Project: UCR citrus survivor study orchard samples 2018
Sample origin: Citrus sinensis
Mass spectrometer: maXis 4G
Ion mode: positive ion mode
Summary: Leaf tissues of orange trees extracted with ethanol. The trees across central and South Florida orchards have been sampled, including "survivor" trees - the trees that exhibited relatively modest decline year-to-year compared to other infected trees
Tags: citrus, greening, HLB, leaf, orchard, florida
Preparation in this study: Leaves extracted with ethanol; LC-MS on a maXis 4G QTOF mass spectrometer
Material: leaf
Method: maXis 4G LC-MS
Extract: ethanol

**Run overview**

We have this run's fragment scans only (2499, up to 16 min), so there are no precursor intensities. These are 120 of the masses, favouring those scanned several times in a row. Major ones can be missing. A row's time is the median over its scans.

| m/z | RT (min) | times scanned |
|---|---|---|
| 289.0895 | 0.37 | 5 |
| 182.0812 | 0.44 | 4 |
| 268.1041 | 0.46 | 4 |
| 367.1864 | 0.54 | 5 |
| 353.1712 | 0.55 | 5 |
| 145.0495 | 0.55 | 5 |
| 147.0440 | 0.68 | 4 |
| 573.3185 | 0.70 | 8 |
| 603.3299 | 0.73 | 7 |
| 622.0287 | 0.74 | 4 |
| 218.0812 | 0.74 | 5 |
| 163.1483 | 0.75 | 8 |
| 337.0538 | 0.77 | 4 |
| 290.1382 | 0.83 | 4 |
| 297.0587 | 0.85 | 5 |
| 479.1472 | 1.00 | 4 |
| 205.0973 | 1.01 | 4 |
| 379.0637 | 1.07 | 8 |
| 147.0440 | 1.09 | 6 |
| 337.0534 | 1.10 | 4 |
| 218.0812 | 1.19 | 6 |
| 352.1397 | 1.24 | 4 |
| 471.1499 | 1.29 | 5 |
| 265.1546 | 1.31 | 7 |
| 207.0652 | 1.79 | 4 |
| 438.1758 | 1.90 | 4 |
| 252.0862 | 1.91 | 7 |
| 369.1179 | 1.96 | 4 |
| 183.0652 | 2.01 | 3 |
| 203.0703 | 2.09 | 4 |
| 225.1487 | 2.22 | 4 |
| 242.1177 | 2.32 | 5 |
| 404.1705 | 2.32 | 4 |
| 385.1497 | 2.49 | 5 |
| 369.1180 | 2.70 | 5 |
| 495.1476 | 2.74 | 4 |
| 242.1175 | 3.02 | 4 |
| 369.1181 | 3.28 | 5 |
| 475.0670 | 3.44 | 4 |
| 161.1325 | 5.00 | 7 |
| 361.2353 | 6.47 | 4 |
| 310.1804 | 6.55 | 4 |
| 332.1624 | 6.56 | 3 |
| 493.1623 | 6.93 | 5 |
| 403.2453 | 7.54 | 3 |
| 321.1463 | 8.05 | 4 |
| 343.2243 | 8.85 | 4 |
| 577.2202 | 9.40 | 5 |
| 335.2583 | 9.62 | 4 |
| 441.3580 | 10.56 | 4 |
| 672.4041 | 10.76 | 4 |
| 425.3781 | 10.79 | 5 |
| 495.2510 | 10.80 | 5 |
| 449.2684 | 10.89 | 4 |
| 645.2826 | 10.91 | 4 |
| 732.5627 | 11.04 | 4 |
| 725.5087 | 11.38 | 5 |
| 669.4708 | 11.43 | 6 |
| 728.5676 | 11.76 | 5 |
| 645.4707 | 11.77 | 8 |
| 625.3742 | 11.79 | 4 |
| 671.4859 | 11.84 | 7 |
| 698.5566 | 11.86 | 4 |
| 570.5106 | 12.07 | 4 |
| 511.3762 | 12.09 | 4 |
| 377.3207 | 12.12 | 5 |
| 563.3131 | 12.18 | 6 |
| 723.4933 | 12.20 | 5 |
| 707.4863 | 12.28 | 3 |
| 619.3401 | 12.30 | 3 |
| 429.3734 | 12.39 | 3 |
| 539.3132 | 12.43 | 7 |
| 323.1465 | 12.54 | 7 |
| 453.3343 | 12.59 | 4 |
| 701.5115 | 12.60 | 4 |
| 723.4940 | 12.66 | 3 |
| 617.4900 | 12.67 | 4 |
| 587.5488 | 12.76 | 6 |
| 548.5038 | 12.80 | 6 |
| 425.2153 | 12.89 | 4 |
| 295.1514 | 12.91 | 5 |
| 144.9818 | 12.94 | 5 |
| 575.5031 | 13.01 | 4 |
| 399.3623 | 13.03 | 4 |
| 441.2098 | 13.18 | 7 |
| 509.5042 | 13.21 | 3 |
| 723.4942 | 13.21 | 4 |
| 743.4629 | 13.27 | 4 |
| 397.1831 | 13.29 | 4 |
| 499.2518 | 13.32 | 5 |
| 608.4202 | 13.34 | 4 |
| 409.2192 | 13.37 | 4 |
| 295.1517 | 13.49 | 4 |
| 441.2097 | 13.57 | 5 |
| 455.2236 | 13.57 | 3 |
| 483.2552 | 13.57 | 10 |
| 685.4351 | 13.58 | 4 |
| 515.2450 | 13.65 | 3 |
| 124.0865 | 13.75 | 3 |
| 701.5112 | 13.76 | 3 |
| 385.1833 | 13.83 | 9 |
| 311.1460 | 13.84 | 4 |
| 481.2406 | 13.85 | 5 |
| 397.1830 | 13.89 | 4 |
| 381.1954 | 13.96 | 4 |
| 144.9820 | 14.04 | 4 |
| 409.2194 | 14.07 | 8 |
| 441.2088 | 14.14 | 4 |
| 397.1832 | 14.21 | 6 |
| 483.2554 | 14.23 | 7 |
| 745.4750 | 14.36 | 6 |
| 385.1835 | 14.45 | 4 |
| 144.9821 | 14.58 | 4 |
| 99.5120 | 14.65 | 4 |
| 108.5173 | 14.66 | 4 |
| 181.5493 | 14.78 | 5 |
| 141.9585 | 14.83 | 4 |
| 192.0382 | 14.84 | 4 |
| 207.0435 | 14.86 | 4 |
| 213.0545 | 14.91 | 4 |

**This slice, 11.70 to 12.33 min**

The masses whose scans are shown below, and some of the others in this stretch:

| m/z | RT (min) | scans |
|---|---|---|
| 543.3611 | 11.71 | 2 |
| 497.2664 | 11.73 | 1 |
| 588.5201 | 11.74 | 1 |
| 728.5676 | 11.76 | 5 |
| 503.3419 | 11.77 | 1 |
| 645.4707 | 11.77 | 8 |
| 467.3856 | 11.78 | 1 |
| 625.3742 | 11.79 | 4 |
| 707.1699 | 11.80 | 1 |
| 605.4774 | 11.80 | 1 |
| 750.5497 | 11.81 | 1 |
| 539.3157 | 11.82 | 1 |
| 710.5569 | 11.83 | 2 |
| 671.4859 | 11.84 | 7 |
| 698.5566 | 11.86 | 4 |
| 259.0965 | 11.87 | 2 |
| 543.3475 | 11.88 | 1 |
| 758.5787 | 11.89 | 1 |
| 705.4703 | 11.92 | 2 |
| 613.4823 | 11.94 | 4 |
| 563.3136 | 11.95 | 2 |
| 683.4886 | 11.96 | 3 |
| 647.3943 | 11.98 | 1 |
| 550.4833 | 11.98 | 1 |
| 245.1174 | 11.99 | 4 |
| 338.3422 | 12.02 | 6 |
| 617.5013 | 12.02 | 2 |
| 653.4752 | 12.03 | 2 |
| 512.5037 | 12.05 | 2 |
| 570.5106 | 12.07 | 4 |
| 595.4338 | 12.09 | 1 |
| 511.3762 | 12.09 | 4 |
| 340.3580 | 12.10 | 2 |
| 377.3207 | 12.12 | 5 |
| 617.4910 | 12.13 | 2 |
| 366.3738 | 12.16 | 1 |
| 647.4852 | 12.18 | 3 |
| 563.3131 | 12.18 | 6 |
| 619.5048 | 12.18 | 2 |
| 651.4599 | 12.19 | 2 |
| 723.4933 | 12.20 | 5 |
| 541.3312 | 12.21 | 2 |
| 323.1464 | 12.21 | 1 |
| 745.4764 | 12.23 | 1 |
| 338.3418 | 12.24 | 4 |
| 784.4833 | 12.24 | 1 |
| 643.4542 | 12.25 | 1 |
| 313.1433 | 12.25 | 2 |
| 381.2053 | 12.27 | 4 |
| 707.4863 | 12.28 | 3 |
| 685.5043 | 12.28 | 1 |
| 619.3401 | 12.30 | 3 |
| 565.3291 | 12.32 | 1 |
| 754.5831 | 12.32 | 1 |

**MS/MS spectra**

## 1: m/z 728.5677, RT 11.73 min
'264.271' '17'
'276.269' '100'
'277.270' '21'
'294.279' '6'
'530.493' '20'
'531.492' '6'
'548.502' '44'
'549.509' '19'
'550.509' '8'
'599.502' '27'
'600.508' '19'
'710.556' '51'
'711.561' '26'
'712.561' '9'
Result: Lipid HexCer 35:2;O3 (C41H77NO9, [M+H]+); chains and positions are not fixed.
Peak formulas, by exact mass: 276.269: C19H34N+; 294.279: C19H36NO+; 530.493: C35H64NO2+ loss of C6H14O7; 531.492: C39H63+; 548.502: C35H66NO3+ loss of C6H12O6; 599.502: C39H67O4+; 600.508: C39H68O4+•; 710.556: C41H76NO8+ loss of H2O; 711.561: C41H77NO8+•

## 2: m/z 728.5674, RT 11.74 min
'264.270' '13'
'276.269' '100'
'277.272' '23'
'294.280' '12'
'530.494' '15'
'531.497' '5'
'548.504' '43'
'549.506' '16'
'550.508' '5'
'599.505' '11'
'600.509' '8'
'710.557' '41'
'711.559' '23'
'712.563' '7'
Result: Lipid HexCer 35:2;O3 (C41H77NO9, [M+H]+); chains and positions are not fixed.
Peak formulas, by exact mass: 276.269: C19H34N+; 294.280: C19H36NO+; 530.494: C35H64NO2+ loss of C6H14O7; 548.504: C35H66NO3+ loss of C6H12O6; 710.557: C41H76NO8+ loss of H2O

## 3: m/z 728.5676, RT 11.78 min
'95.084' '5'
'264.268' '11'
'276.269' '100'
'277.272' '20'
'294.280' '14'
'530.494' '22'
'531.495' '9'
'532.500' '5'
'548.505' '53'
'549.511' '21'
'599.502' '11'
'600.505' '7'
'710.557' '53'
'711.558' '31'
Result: Lipid HexCer 35:2;O3 (C41H77NO9, [M+H]+); chains and positions are not fixed.
Peak formulas, by exact mass: 264.268: C18H34N+; 276.269: C19H34N+; 530.494: C35H64NO2+ loss of C6H14O7; 548.505: C35H66NO3+ loss of C6H12O6; 599.502: C39H67O4+; 710.557: C41H76NO8+ loss of H2O

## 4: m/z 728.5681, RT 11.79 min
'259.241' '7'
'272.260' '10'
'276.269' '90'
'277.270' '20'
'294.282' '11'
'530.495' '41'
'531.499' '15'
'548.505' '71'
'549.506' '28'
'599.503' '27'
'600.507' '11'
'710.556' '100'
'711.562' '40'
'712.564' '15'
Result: Lipid HexCer 35:2;O3 (C41H77NO9, [M+H]+); chains and positions are not fixed.
Peak formulas, by exact mass: 259.241: C19H31+; 276.269: C19H34N+; 599.503: C39H67O4+; 710.556: C41H76NO8+ loss of H2O

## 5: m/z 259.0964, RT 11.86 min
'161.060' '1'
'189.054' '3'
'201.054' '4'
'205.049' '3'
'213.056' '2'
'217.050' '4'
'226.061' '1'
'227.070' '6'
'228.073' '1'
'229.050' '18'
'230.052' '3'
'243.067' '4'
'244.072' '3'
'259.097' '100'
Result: Composition C15H15O4+; not identified further.
Peak formulas, by exact mass: 161.060: C10H9O2+ loss of C5H6O2; 189.054: C11H9O3+ loss of C4H6O; 201.054: C12H9O3+ loss of C3H6O; 205.049: C11H9O4+ loss of C4H6; 227.070: C14H11O3+ loss of CH4O; 229.050: C13H9O4+ loss of C2H6; 244.072: C14H12O4+•; 259.097: C15H15O4+ precursor

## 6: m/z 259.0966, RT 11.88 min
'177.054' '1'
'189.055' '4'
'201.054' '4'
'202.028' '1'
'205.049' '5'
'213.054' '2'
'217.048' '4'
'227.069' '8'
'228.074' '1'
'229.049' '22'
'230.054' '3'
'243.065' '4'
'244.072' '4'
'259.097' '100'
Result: Ion C15H15O4+, likely [M+H]+ of C15H14O4; structure open.
Peak formulas, by exact mass: 177.054: C10H9O3+ loss of C5H6O; 189.055: C11H9O3+ loss of C4H6O; 201.054: C12H9O3+ loss of C3H6O; 205.049: C11H9O4+ loss of C4H6; 213.054: C13H9O3+ loss of C2H6O; 217.048: C12H9O4+ loss of C3H6; 229.049: C13H9O4+ loss of C2H6; 243.065: C14H11O4+ loss of CH4; 244.072: C14H12O4+•; 259.097: C15H15O4+ precursor
Candidates for C15H14O4 [M+H]+, with the chance of each: Xanthoxyletin, COc1c2c(cc3oc(=O)ccc13)OC(C)(C)C=C2 (24%); 5-Methoxyseselin, COc1cc2c(c3oc(=O)ccc13)C=CC(C)(C)O2 (7%); not listed (69%)

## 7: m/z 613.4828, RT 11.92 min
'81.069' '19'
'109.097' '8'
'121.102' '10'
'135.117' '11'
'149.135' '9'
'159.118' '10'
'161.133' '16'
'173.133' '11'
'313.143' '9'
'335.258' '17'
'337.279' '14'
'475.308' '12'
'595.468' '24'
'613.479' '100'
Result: Composition C39H65O5+; not identified further.

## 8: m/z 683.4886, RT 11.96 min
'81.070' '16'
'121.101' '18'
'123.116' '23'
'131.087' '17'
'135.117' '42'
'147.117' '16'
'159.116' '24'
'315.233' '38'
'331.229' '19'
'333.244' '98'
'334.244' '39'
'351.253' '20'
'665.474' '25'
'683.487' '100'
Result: Tentative composition C42H67O7+.

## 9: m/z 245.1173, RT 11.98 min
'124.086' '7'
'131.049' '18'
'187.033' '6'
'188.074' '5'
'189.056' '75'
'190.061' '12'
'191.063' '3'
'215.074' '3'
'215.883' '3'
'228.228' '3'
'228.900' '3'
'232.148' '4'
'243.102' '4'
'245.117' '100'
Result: Composition C15H17O3+; not identified further.

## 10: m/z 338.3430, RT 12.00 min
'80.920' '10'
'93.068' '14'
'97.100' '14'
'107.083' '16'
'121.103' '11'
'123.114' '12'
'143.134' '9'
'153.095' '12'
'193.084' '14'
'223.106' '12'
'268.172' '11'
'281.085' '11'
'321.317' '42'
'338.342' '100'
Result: Tentative composition C22H44NO+. This scan alone may not settle the call.

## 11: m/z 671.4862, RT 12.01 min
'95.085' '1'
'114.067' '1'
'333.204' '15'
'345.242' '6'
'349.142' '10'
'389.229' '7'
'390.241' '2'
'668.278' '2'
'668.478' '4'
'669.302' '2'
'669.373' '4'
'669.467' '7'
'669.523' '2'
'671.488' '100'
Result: Ranked ion formulas (unconfirmed): C39H68NaO7+, score 0.18. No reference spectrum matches.

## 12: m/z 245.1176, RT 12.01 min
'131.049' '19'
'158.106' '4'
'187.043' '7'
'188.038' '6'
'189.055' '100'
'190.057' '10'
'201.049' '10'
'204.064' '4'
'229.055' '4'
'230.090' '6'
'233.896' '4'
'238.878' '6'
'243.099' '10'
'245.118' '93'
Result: Ion C15H17O3+, likely [M+H]+ of C15H16O3; structure open.
Peak formulas, by exact mass: 131.049: C9H7O+ loss of C6H10O2; 189.055: C11H9O3+ loss of C4H8; 245.118: C15H17O3+ precursor
Candidates for C15H16O3 [M+H]+, with the chance of each: Osthole, COc1ccc2ccc(=O)oc2c1CC=C(C)C (48%); 7-methoxy-8-pent-2-enylchromen-2-one, CCC=CCc1c(OC)ccc2ccc(=O)oc12 (5%); 7-methoxy-8-(3-methylbut-3-enyl)chromen-2-one, C=C(C)CCc1c(OC)ccc2ccc(=O)oc12 (3%); not listed (44%)

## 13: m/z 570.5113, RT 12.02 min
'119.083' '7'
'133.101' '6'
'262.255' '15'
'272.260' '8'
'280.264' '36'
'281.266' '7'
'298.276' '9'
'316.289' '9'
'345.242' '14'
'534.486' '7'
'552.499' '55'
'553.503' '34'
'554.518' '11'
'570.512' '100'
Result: Precursor loses H2O to 552.499. Fragments with one fitting formula: 133.101 C10H13+. Formula: undetermined. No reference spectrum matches.

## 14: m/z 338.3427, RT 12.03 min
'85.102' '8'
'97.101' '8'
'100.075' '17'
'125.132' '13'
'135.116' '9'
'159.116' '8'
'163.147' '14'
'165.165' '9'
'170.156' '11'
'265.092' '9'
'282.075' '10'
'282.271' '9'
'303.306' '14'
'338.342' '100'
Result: Tentative composition C22H44NO+. This scan alone may not settle the call.

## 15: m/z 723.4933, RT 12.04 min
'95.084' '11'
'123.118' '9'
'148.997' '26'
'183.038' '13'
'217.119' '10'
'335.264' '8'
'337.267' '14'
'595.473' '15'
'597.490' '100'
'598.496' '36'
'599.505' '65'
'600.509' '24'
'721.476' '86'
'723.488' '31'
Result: Tentative composition C41H72O8P+. This scan alone may not settle the call.

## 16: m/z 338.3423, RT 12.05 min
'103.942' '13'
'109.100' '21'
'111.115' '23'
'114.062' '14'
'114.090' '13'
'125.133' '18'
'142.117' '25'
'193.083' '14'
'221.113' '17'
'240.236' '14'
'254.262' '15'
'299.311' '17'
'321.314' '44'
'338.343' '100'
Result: Tentative composition C22H44NO+.

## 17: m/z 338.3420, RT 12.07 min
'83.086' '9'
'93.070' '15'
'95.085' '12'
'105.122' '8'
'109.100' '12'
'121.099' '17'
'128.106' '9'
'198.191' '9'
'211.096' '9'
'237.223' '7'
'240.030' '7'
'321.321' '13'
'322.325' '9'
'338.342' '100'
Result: Tentative composition C22H44NO+. This scan alone may not settle the call.

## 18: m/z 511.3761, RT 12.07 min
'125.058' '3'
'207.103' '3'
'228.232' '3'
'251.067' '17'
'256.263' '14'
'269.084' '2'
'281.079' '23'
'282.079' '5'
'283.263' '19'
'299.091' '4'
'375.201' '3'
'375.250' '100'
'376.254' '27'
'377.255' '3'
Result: Tentative composition C31H52NaO4+.
Peak formulas, by exact mass: 283.263: C18H35O2+; 375.250: C21H36NaO4+ loss of C10H16

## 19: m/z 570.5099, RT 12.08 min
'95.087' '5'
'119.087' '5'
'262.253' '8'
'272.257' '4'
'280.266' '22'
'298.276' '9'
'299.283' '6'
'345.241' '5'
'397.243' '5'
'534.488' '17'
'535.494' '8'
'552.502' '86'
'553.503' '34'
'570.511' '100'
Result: Composition C34H68NO5+; not identified further. This scan alone may not settle the call.

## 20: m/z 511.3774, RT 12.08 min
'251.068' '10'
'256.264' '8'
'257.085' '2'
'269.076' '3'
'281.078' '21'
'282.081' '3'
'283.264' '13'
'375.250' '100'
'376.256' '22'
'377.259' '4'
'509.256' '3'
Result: Tentative composition C31H52NaO4+.
Peak formulas, by exact mass: 375.250: C21H36NaO4+ loss of C10H16

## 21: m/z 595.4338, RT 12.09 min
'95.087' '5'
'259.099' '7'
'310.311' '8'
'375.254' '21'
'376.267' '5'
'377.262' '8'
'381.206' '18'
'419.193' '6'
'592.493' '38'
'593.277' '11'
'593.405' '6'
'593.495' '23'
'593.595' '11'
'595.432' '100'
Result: Formula: undetermined. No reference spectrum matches.

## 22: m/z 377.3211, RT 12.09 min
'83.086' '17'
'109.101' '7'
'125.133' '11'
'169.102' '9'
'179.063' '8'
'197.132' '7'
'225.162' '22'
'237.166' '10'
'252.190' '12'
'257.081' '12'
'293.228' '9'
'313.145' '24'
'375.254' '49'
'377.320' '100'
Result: Tentative composition C28H41+. This scan alone may not settle the call.

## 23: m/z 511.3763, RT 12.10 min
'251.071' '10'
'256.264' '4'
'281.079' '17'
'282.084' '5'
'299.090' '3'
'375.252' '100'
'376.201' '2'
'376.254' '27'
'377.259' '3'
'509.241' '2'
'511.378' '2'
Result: Tentative composition C31H52NaO4+.
Peak formulas, by exact mass: 375.252: C23H35O4+ loss of C8H17Na; 511.378: C31H52NaO4+ precursor

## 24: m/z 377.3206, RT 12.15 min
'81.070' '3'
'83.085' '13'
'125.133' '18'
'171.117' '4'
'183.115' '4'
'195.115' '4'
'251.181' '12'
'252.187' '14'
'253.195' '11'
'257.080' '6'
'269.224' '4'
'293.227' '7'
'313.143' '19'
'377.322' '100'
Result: Fragments with one fitting formula: 171.117 C13H15+, 125.133 C9H17+, 81.070 C6H9+. Formula: undetermined. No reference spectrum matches.

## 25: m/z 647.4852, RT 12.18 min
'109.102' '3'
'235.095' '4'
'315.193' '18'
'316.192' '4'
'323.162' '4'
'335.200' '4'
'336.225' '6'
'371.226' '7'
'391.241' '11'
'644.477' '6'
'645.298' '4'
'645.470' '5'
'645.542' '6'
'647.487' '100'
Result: Tentative composition C37H68NaO7+.

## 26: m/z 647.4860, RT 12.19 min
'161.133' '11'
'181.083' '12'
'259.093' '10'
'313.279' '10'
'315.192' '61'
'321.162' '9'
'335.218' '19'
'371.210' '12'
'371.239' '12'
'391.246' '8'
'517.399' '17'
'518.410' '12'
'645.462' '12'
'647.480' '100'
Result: Fragments with one fitting formula: 161.133 C12H17+. Formula: undetermined. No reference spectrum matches.

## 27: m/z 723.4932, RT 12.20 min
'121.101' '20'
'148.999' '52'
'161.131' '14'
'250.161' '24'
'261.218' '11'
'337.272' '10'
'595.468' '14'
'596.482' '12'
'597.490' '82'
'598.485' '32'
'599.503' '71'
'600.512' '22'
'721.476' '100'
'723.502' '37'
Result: Tentative composition C41H72O8P+. This scan alone may not settle the call.

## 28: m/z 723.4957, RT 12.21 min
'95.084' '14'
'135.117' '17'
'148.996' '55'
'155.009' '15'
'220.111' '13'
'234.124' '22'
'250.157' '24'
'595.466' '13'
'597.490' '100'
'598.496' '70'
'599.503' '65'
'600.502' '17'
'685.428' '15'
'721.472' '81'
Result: Ion C41H72O8P+, likely [M+H]+ of C41H71O8P; structure open.

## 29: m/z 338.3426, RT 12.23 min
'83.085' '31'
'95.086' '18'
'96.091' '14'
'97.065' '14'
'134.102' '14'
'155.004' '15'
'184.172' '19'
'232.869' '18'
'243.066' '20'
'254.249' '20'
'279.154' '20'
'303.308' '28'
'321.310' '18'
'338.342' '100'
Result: Tentative composition C22H44NO+. This scan alone may not settle the call.

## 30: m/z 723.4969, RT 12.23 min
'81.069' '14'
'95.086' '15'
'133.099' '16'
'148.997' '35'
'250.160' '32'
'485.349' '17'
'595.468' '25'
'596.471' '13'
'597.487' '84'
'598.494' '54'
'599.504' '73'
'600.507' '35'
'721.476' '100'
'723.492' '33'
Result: Ion C41H72O8P+, likely [M+H]+ of C41H71O8P; structure open.

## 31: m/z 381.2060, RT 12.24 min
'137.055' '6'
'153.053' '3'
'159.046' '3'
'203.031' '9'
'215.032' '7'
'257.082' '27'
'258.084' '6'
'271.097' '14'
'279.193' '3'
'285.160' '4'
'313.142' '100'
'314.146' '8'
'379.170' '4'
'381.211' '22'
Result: Precursor loses C5H8 to 313.142. Ranked ion formulas (unconfirmed): C24H29O4+, score 0.33. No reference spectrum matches.

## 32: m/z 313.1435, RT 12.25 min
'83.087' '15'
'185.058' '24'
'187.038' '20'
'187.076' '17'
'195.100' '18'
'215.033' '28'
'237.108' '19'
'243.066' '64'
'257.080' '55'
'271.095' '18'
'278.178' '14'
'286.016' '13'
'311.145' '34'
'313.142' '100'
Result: Ion C19H21O4+, likely [M+H]+ of C19H20O4; structure open.

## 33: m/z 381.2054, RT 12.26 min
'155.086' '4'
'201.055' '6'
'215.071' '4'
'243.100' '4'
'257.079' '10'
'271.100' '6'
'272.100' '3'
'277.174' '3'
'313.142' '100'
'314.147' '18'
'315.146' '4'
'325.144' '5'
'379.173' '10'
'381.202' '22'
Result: Tentative composition C22H30NaO4+. This scan alone may not settle the call.

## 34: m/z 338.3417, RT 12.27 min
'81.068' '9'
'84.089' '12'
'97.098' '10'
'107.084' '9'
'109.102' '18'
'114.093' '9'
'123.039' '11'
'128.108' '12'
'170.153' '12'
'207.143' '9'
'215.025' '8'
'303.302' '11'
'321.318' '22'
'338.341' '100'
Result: Tentative composition C22H44NO+.

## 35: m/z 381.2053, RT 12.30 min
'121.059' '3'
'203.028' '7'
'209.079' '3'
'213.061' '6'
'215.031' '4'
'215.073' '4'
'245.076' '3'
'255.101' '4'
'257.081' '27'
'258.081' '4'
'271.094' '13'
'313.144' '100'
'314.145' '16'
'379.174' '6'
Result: Tentative composition C22H30NaO4+. This scan alone may not settle the call.

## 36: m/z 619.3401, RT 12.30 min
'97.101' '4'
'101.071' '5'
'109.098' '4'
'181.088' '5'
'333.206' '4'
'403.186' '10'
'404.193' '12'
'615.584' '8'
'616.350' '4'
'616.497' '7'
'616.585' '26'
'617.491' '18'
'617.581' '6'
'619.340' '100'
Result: Fragments with one fitting formula: 101.071 C4H9N2O+, 97.101 C7H13+. Formula: undetermined. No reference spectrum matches.

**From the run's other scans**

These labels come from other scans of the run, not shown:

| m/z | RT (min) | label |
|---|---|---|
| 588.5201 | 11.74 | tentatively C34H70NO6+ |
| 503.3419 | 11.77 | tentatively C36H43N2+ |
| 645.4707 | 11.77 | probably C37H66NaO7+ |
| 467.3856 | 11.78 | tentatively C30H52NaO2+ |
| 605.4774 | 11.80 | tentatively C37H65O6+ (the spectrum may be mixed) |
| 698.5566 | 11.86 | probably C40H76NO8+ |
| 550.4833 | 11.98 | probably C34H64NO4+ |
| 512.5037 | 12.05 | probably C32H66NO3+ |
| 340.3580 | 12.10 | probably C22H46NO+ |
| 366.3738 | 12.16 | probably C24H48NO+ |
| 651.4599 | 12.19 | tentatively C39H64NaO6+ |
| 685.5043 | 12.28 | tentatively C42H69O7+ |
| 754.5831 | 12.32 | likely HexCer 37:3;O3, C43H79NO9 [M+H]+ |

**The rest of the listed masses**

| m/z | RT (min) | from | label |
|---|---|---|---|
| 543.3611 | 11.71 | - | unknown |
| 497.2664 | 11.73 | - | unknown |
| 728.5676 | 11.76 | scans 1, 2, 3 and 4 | HexCer 35:2;O3, C41H77NO9 [M+H]+ |
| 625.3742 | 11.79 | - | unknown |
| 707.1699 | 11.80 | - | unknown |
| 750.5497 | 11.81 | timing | probably [M+Na]+ of the molecule that gives 728.5676 (HexCer 35:2;O3) |
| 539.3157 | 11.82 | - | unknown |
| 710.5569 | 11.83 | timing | probably [M+H-H2O]+ of the molecule that gives 728.5676 (HexCer 35:2;O3) |
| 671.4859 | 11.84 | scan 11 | unknown |
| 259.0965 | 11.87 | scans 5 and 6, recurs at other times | probably C15H14O4 [M+H]+ (perhaps background, or a peak's tail) |
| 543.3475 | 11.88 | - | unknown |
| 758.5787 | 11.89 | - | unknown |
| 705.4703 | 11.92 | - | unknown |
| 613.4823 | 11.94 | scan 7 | probably C39H65O5+ |
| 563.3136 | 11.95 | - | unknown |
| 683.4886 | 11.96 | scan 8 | tentatively C42H67O7+ |
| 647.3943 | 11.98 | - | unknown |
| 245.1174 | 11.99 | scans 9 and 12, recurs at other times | probably C15H16O3 [M+H]+ (perhaps background, or a peak's tail) |
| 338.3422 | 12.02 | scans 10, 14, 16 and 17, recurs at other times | tentatively C22H44NO+ (perhaps background, or a peak's tail) |
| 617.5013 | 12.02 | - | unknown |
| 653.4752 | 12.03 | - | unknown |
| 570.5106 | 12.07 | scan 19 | probably C34H68NO5+ |
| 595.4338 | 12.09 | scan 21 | unknown |
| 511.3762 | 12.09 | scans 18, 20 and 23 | tentatively C31H52NaO4+ |
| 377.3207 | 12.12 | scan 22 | tentatively C28H41+ |
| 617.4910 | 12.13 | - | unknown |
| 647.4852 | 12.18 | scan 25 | tentatively C37H68NaO7+ |
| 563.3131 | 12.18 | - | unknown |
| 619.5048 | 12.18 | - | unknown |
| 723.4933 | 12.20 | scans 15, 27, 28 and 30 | probably C41H71O8P [M+H]+ |
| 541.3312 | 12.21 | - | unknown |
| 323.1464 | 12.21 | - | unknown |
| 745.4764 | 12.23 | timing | probably [M+Na]+ of the molecule that gives 723.4933 (C41H71O8P) |
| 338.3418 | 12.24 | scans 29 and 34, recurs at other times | tentatively C22H44NO+ (perhaps background, or a peak's tail) |
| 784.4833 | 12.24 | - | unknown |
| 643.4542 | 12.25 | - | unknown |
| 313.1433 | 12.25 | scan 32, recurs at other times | probably C19H20O4 [M+H]+ (perhaps background, or a peak's tail) |
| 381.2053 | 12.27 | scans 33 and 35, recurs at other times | tentatively C22H30NaO4+ (perhaps background, or a peak's tail) |
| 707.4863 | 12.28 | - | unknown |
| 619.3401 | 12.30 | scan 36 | unknown |
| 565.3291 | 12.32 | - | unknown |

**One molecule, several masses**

- At 11.76 min, 3 masses probably come from one molecule, HexCer 35:2;O3 (C41H77NO9): 728.5676 [M+H]+, 750.5497 [M+Na]+ and 710.5569 [M+H-H2O]+.
- At 12.20 min, 2 masses probably come from one molecule, C41H71O8P: 723.4933 [M+H]+ and 745.4764 [M+Na]+.